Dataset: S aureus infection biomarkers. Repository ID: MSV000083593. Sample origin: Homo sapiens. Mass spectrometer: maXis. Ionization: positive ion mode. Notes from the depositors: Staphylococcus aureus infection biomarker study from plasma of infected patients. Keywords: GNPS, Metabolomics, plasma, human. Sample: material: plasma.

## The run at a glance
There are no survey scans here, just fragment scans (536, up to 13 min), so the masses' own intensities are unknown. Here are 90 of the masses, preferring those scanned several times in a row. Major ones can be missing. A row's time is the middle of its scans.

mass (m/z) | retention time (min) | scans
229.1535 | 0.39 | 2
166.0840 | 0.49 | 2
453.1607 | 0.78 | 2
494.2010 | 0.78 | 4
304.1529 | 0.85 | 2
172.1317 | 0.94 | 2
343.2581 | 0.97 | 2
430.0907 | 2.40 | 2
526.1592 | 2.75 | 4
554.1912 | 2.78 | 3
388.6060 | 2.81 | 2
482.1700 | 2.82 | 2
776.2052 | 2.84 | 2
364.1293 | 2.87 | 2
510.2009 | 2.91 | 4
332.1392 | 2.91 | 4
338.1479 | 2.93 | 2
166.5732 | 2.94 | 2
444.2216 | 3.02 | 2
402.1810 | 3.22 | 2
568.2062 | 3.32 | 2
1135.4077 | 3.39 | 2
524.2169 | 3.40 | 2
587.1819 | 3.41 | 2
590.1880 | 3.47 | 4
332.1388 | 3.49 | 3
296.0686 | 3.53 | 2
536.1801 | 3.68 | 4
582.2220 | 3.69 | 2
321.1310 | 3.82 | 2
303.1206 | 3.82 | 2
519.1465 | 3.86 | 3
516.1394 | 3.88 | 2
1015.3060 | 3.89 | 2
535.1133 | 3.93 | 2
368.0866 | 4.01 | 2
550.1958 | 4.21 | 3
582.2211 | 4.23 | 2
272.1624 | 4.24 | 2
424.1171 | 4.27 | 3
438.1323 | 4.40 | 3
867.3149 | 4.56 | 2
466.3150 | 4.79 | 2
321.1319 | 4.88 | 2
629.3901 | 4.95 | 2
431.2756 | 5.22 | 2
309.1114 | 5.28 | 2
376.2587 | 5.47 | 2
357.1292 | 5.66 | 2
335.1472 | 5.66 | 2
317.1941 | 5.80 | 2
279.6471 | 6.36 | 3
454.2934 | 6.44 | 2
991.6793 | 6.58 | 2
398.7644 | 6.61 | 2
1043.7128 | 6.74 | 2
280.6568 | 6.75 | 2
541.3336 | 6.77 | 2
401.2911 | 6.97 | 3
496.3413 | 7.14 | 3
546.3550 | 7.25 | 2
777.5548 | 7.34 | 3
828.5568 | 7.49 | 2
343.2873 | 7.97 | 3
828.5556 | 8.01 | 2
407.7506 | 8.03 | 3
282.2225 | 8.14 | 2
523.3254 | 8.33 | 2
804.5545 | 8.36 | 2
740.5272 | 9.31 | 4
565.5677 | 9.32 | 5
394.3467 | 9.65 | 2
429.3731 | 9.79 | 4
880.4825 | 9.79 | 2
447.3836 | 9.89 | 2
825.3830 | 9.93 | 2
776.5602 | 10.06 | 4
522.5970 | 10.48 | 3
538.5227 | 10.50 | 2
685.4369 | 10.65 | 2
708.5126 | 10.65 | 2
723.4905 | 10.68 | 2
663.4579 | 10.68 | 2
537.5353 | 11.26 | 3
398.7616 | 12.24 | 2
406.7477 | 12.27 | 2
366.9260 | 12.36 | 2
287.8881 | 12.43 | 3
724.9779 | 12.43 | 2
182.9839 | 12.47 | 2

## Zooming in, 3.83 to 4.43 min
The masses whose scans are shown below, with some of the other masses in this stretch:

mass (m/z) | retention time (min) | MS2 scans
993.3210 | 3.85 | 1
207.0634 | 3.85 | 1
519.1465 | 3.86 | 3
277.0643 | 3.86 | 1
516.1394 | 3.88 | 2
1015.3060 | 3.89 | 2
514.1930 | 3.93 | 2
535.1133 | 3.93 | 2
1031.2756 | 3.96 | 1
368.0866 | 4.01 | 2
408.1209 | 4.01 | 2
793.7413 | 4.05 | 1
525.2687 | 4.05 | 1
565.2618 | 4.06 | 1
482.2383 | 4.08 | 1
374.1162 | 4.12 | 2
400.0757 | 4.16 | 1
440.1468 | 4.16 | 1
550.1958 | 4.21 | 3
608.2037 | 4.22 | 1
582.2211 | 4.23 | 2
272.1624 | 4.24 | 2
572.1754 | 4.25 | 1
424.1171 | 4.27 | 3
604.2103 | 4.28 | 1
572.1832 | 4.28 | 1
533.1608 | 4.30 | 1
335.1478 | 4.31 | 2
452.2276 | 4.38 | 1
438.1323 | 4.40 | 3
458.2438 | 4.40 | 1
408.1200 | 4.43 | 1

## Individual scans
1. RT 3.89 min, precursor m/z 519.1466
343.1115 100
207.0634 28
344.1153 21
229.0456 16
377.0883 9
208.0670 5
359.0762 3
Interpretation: [M+Na]+ of C23H28O12; probably mycophenolic acid acyl glucuronide, COc1c(C)c2c(c(O)c1CC=C(C)CCC(=O)OC1OC(C(=O)O)C(O)C(O)C1O)C(=O)OC2 or a near isomer. (p = 0.73). Likely class: Organooxygen compounds.
Peak formulas, by exact mass: 377.0883 = C18H17O9+; 343.1115 = C17H20NaO6+

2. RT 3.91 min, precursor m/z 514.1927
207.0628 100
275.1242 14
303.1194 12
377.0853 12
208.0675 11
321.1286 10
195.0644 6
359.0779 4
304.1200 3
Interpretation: Comes out with scan 1, and the two masses fit one molecule, C23H28O12, as [M+Na]+ there and [M+NH4]+ here. Tentatively mycophenolic acid acyl glucuronide, COc1c(C)c2c(c(O)c1CC=C(C)CCC(=O)OC1OC(C(=O)O)C(O)C(O)C1O)C(=O)OC2 or a related isomer (C23H28O12, [M+NH4]+). (p = 0.69). Likely class: Organooxygen compounds.
Peak formulas, by exact mass: 321.1286 = C17H21O6+; 303.1194 = C17H19O5+; 275.1242 = C16H19O4+; 207.0628 = C11H11O4+; 195.0644 = C10H11O4+

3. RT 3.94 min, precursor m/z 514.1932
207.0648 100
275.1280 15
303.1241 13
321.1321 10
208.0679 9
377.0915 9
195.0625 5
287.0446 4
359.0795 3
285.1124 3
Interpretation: Elutes with scan 1, and together they fit one molecule, C23H28O12, as [M+Na]+ there and [M+NH4]+ here. Tentatively mycophenolic acid acyl glucuronide, COc1c(C)c2c(c(O)c1CC=C(C)CCC(=O)OC1OC(C(=O)O)C(O)C(O)C1O)C(=O)OC2 or a related isomer (C23H28O12, [M+NH4]+). (p = 0.69). Likely class: Organooxygen compounds.
Peak formulas, by exact mass: 321.1321 = C17H21O6+; 275.1280 = C16H19O4+; 207.0648 = C11H11O4+; 195.0625 = C10H11O4+

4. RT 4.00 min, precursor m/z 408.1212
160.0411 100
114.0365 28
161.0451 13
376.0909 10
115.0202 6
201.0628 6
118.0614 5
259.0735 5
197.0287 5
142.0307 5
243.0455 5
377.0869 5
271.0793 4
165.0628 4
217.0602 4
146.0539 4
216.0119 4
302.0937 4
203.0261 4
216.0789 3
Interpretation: Ion C18H22N3O6S+, likely [M+H]+ of C18H21N3O6S; structure open. This scan alone may not settle the call. (p = 0.71).
Peak formulas, by exact mass: 376.0909 = C17H18N3O5S+ (loss of CH4O); 271.0793 = C16H15O2S+; 259.0735 = C10H15N2O4S+; 243.0455 = C14H11O2S+; 201.0628 = C11H9N2O2+; 160.0411 = C6H10NO2S+; 142.0307 = C6H8NOS+; 118.0614 = C3H8N3O2+; 115.0202 = C5H7OS+; 114.0365 = C5H8NS+

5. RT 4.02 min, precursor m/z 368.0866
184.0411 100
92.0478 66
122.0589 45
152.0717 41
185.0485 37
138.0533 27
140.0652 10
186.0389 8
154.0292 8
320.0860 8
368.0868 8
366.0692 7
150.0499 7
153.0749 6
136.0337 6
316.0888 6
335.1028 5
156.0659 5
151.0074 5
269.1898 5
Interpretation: Tentatively Pantoprazole sulfide, COc1ccnc(CSc2nc3ccc(OC(F)F)cc3[nH]2)c1OC (C16H15F2N3O3S, [M+H]+). (p = 0.69). Likely class: Benzimidazoles.
Peak formulas, by exact mass: 368.0868 = C16H16F2N3O3S+ (precursor); 185.0485 = C11H6FN2+; 138.0533 = C7H8NO2+; 136.0337 = C3H7FN3S+; 92.0478 = C6H6N+
Chance of each structure for C16H15F2N3O3S [M+H]+: Pantoprazole sulfide, COc1ccnc(CSc2nc3ccc(OC(F)F)cc3[nH]2)c1OC: 69%; not listed: 31%

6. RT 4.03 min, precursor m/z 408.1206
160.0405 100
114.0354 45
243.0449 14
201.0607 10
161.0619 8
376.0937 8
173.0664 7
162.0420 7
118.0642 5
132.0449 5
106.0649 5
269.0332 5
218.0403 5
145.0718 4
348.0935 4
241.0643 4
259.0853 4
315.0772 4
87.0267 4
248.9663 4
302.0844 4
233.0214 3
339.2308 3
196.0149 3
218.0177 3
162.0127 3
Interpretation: Tentative composition C18H22N3O6S+. This scan alone may not settle the call. (p = 0.69).
Peak formulas, by exact mass: 376.0937 = C17H18N3O5S+ (loss of CH4O); 161.0619 = C7H13O2S+; 160.0405 = C6H10NO2S+; 132.0449 = C8H6NO+; 118.0642 = C8H8N+; 114.0354 = C5H8NS+; 106.0649 = C7H8N+

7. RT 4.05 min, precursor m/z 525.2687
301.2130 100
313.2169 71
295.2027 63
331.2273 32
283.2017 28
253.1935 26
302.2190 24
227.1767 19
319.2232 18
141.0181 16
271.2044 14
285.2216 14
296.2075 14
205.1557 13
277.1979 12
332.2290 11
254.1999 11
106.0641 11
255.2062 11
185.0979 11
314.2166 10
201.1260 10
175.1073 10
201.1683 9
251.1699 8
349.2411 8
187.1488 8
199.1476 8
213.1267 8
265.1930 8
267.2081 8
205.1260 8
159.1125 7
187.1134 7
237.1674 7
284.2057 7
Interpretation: Ion C27H41O10+, likely [M+H]+ of C27H40O10; structure open. (p = 0.78).
Peak formulas, by exact mass: 331.2273 = C21H31O3+; 319.2232 = C20H31O3+; 313.2169 = C21H29O2+; 301.2130 = C20H29O2+; 295.2027 = C21H27O+; 285.2216 = C20H29O+; 283.2017 = C20H27O+; 277.1979 = C14H29O5+; 271.2044 = C19H27O+; 267.2081 = C20H27+; 265.1930 = C20H25+; 255.2062 = C19H27+; 253.1935 = C19H25+; 237.1674 = C11H25O5+; 227.1767 = C17H23+; 213.1267 = C15H17O+; 205.1557 = C14H21O+; 201.1260 = C14H17O+; 199.1476 = C15H19+; 187.1488 = C14H19+; 141.0181 = C6H5O4+
Chance of each structure for C27H40O10 [M+H]+: CC12CC(=O)C3C(CCC4CC(O)CCC43C)C1CCC2C(=O)COC1OC(C(=O)O)C(O)C(O)C1O: 8%; CC12CC(=O)C3C(CCC4CC(OC5OC(C(=O)O)C(O)C(O)C5O)CCC43C)C1CCC2C(=O)CO: 7%; CC12CCC(=O)CC1CCC1C2CCC2(C)C1CCC2(O)C(=O)COC1OC(C(=O)O)C(O)C(O)C1O (in silico): 3%; not listed: 82%

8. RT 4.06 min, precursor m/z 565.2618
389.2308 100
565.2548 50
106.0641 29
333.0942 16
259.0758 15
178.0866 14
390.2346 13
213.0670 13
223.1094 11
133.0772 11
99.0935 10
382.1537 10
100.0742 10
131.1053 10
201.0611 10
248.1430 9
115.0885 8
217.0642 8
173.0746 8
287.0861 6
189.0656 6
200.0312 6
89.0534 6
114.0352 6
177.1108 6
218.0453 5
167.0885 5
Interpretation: Tentative composition C27H42NaO11+. This scan alone may not settle the call. (p = 0.74).
Peak formulas, by exact mass: 565.2548 = C27H42NaO11+ (precursor); 333.0942 = C15H18NaO7+; 217.0642 = C16H9O+; 201.0611 = C5H13O8+; 177.1108 = C8H17O4+; 167.0885 = C6H15O5+; 131.1053 = C7H15O2+

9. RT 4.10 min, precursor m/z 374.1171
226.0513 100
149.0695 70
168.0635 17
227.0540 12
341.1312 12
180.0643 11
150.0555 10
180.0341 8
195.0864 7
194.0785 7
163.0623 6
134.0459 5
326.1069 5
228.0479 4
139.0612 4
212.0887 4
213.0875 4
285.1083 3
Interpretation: [M+H]+ of C18H19N3O4S, probably COC(=O)c1cnc(CSc2nc3ccc(OC)cc3[nH]2)c(C)c1OC. (p = 0.74). Likely class: Benzimidazoles.
Peak formulas, by exact mass: 228.0479 = C13H10NOS+; 226.0513 = C10H12NO3S+ from *SCc1ncc(C(=O)OC)c(OC)c1C; 194.0785 = C10H12NO3+ from *Cc1ncc(C(=O)OC)c(OC)c1C; 180.0643 = C9H10NO3+ from *c1ncc(C(=O)OC)c(OC)c1C; 168.0635 = C8H10NO3+; 149.0695 = C8H9N2O+ from *c1nc2ccc(OC)cc2[nH]1
Chance of each structure for C18H19N3O4S [M+H]+: COC(=O)c1cnc(CSc2nc3ccc(OC)cc3[nH]2)c(C)c1OC: 74%; not listed: 26%

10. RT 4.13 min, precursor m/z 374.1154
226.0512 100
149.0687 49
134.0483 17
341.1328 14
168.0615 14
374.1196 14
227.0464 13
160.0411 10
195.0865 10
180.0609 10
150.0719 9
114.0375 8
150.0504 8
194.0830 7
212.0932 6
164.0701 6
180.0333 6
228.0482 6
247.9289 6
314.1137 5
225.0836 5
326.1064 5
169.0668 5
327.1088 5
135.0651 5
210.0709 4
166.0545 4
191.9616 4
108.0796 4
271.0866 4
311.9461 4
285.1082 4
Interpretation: [M+H]+ of C18H19N3O4S, probably COC(=O)c1cnc(CSc2nc3ccc(OC)cc3[nH]2)c(C)c1OC. (p = 0.72). Likely class: Benzimidazoles.
Peak formulas, by exact mass: 226.0512 = C10H12NO3S+ from *SCc1ncc(C(=O)OC)c(OC)c1C; 225.0836 = C10H13N2O4+; 164.0701 = C9H10NO2+; 160.0411 = C6H10NO2S+; 150.0504 = C3H8N3O4+; 149.0687 = C8H9N2O+ from *c1nc2ccc(OC)cc2[nH]1; 135.0651 = C5H11O4+; 114.0375 = C5H8NS+
Chance of each structure for C18H19N3O4S [M+H]+: COC(=O)c1cnc(CSc2nc3ccc(OC)cc3[nH]2)c(C)c1OC: 72%; not listed: 28%

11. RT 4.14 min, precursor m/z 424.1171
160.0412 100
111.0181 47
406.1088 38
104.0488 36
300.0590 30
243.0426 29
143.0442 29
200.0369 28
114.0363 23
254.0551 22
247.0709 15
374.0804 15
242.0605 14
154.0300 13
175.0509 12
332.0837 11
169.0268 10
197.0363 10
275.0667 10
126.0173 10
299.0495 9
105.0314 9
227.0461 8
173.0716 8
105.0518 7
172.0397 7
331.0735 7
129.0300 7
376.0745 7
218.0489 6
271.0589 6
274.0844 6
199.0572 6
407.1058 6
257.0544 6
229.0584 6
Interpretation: Ion C18H22N3O7S+, likely [M+H]+ of C18H21N3O7S; structure open. (p = 0.87).
Peak formulas, by exact mass: 406.1088 = C18H20N3O6S+ (loss of H2O); 374.0804 = C17H16N3O5S+; 332.0837 = C15H14N3O6+ (loss of C3H8OS); 331.0735 = C16H15N2O4S+ (loss of C2H7NO3); 300.0590 = C14H10N3O5+; 274.0844 = C10H16N3O4S+; 229.0584 = C12H9N2O3+; 200.0369 = C8H10NO3S+; 160.0412 = C6H10NO2S+; 154.0300 = C7H8NOS+; 143.0442 = C5H7N2O3+; 129.0300 = C4H5N2O3+; 126.0173 = C5H4NO3+; 114.0363 = C5H8NS+; 111.0181 = C4H3N2O2+; 104.0488 = C7H6N+

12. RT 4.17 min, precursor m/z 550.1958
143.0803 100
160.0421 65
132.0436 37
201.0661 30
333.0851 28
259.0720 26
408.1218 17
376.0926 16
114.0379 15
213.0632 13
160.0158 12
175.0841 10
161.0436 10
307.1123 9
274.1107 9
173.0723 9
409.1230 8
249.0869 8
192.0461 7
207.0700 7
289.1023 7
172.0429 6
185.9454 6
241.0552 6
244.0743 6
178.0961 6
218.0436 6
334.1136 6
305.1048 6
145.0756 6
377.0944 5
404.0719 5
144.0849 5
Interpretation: Tentatively CCN1CCN(C(=O)NC(C(=O)NC(C(=O)OC)C2NC(C(=O)O)C(C)(C)S2)c2ccccc2)C(=O)C1=O or a related isomer (C24H31N5O8S, [M+H]+). (p = 0.60). Likely class: Carboxylic acids and derivatives.
Peak formulas, by exact mass: 404.0719 = C21H14N3O4S+; 192.0461 = C10H10NOS+; 178.0961 = C9H12N3O+; 173.0723 = C7H13N2OS+; 160.0421 = C6H10NO2S+; 145.0756 = C9H9N2+; 143.0803 = C6H11N2O2+; 132.0436 = C8H6NO+; 114.0379 = C5H8NS+

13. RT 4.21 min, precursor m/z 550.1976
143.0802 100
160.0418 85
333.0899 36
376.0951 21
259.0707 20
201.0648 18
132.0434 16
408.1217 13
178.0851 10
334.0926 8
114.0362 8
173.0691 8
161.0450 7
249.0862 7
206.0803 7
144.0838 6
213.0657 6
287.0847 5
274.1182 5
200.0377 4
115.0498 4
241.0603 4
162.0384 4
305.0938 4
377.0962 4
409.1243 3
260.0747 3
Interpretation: Tentatively CCN1CCN(C(=O)NC(C(=O)NC(C(=O)OC)C2NC(C(=O)O)C(C)(C)S2)c2ccccc2)C(=O)C1=O or a related isomer (C24H31N5O8S, [M+H]+). (p = 0.64). Likely class: Carboxylic acids and derivatives.
Peak formulas, by exact mass: 206.0803 = C11H12NO3+; 178.0851 = C10H12NO2+; 173.0691 = C10H9N2O+; 160.0418 = C6H10NO2S+; 143.0802 = C6H11N2O2+; 132.0434 = C8H6NO+; 115.0498 = C4H7N2O2+; 114.0362 = C5H8NS+

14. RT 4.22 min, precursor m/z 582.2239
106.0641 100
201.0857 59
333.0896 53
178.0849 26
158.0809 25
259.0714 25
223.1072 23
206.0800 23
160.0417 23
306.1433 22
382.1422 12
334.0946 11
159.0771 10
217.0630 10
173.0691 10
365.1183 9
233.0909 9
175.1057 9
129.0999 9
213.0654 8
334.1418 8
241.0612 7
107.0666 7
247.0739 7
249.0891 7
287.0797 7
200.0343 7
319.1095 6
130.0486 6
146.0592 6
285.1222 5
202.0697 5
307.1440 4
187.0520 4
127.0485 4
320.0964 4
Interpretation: Tentative composition C25H36N5O9S+. (p = 0.69).
Peak formulas, by exact mass: 233.0909 = C12H13N2O3+; 206.0800 = C11H12NO3+; 201.0857 = C8H13N2O4+; 178.0849 = C10H12NO2+; 175.1057 = C7H15N2O3+; 173.0691 = C10H9N2O+; 160.0417 = C6H10NO2S+; 159.0771 = C6H11N2O3+; 158.0809 = C7H12NO3+; 146.0592 = C9H8NO+; 130.0486 = C5H8NO3+; 127.0485 = C5H7N2O2+; 106.0641 = C7H8N+

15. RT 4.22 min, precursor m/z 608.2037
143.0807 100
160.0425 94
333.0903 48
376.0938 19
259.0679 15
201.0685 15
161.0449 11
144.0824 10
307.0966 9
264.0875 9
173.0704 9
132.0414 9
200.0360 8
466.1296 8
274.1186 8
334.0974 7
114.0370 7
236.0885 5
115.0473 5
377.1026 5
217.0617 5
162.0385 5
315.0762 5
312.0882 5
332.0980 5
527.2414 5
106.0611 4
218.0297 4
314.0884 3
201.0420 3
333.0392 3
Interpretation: Tentative composition C26H34N5O10S+. (p = 0.58).
Peak formulas, by exact mass: 200.0360 = C8H10NO3S+; 173.0704 = C10H9N2O+; 160.0425 = C6H10NO2S+; 143.0807 = C6H11N2O2+; 114.0370 = C5H8NS+

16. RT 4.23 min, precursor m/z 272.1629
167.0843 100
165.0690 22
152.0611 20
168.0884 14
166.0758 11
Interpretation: The ion is C17H22NO2+. (p = 1.00). Likely class: Benzene and substituted derivatives.
Peak formulas, by exact mass: 167.0843 = C13H11+

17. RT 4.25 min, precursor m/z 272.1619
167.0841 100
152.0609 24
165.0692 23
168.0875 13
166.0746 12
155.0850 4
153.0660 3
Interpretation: The ion is C17H22NO2+. (p = 1.00). Likely class: Benzene and substituted derivatives.
Peak formulas, by exact mass: 167.0841 = C13H11+

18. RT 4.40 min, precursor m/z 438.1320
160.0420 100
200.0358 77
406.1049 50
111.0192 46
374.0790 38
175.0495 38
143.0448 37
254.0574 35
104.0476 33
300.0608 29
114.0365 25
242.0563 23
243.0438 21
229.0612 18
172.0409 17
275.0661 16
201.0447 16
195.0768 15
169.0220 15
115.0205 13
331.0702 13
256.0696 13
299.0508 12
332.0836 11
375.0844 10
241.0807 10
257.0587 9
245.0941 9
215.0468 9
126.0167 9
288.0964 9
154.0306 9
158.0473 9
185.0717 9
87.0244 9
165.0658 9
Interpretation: Ion C19H24N3O7S+, likely [M+H]+ of C19H23N3O7S; structure open. (p = 0.88).
Peak formulas, by exact mass: 406.1049 = C18H20N3O6S+ (loss of CH4O); 374.0790 = C17H16N3O5S+; 332.0836 = C15H14N3O6+; 299.0508 = C16H11O6+; 256.0696 = C13H10N3O3+; 200.0358 = C8H10NO3S+; 175.0495 = C9H7N2O2+; 172.0409 = C7H10NO2S+; 169.0220 = C6H5N2O4+; 165.0658 = C8H9N2O2+; 160.0420 = C6H10NO2S+; 154.0306 = C7H8NOS+; 143.0448 = C5H7N2O3+; 126.0167 = C5H4NO3+; 115.0205 = C5H7OS+; 114.0365 = C5H8NS+; 111.0192 = C4H3N2O2+; 104.0476 = C7H6N+; 87.0244 = C4H7S+

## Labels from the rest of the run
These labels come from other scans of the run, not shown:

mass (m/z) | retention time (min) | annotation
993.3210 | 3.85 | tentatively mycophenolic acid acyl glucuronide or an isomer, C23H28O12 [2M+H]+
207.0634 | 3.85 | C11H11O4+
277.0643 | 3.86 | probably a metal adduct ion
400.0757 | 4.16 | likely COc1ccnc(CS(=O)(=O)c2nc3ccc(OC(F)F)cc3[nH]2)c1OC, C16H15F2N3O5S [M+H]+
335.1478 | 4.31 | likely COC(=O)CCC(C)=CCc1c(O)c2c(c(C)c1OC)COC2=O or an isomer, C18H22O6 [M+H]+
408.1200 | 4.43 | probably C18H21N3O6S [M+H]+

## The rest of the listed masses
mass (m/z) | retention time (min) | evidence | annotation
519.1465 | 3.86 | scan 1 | likely mycophenolic acid acyl glucuronide or an isomer, C23H28O12 [M+Na]+
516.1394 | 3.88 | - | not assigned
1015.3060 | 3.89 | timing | probably [2M+Na]+ of the molecule that gives 519.1465 (likely mycophenolic acid acyl glucuronide or an isomer)
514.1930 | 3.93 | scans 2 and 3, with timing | probably [M+NH4]+ of the molecule that gives 519.1465 (likely mycophenolic acid acyl glucuronide or an isomer)
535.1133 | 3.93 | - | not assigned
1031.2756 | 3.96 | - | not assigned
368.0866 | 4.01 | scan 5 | tentatively Pantoprazole sulfide, C16H15F2N3O3S [M+H]+
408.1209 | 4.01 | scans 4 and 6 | probably C18H21N3O6S [M+H]+
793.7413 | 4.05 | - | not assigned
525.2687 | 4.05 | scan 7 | probably C27H40O10 [M+H]+
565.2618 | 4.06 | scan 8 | tentatively C27H42NaO11+
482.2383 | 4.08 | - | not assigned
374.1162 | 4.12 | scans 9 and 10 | likely COC(=O)c1cnc(CSc2nc3ccc(OC)cc3[nH]2)c(C)c1OC, C18H19N3O4S [M+H]+
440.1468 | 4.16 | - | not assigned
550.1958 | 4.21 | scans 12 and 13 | tentatively CCN1CCN(C(=O)NC(C(=O)NC(C(=O)OC)C2NC(C(=O)O)C(C)(C)S2)c2ccccc2)C(=O)C1=O or an isomer, C24H31N5O8S [M+H]+
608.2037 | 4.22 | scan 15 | tentatively C26H34N5O10S+
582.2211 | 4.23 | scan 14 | tentatively C25H36N5O9S+
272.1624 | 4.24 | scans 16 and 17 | C17H22NO2+
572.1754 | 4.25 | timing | probably [M+Na]+ of the molecule that gives 550.1958 (C24H31N5O8S)
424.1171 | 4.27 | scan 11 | probably C18H21N3O7S [M+H]+
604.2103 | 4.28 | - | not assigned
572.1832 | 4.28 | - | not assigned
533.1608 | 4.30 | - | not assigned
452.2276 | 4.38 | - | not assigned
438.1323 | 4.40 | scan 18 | probably C19H23N3O7S [M+H]+
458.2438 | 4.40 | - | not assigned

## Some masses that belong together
- At 3.86 min, 3 masses probably come from one molecule, likely mycophenolic acid acyl glucuronide or an isomer (C23H28O12): 519.1465 [M+Na]+, 514.1930 [M+NH4]+ and 1015.3060 [2M+Na]+.
- At 4.21 min, 2 masses probably come from one molecule, tentatively CCN1CCN(C(=O)NC(C(=O)NC(C(=O)OC)C2NC(C(=O)O)C(C)(C)S2)c2ccccc2)C(=O)C1=O or an isomer (C24H31N5O8S): 550.1958 [M+H]+ and 572.1754 [M+Na]+.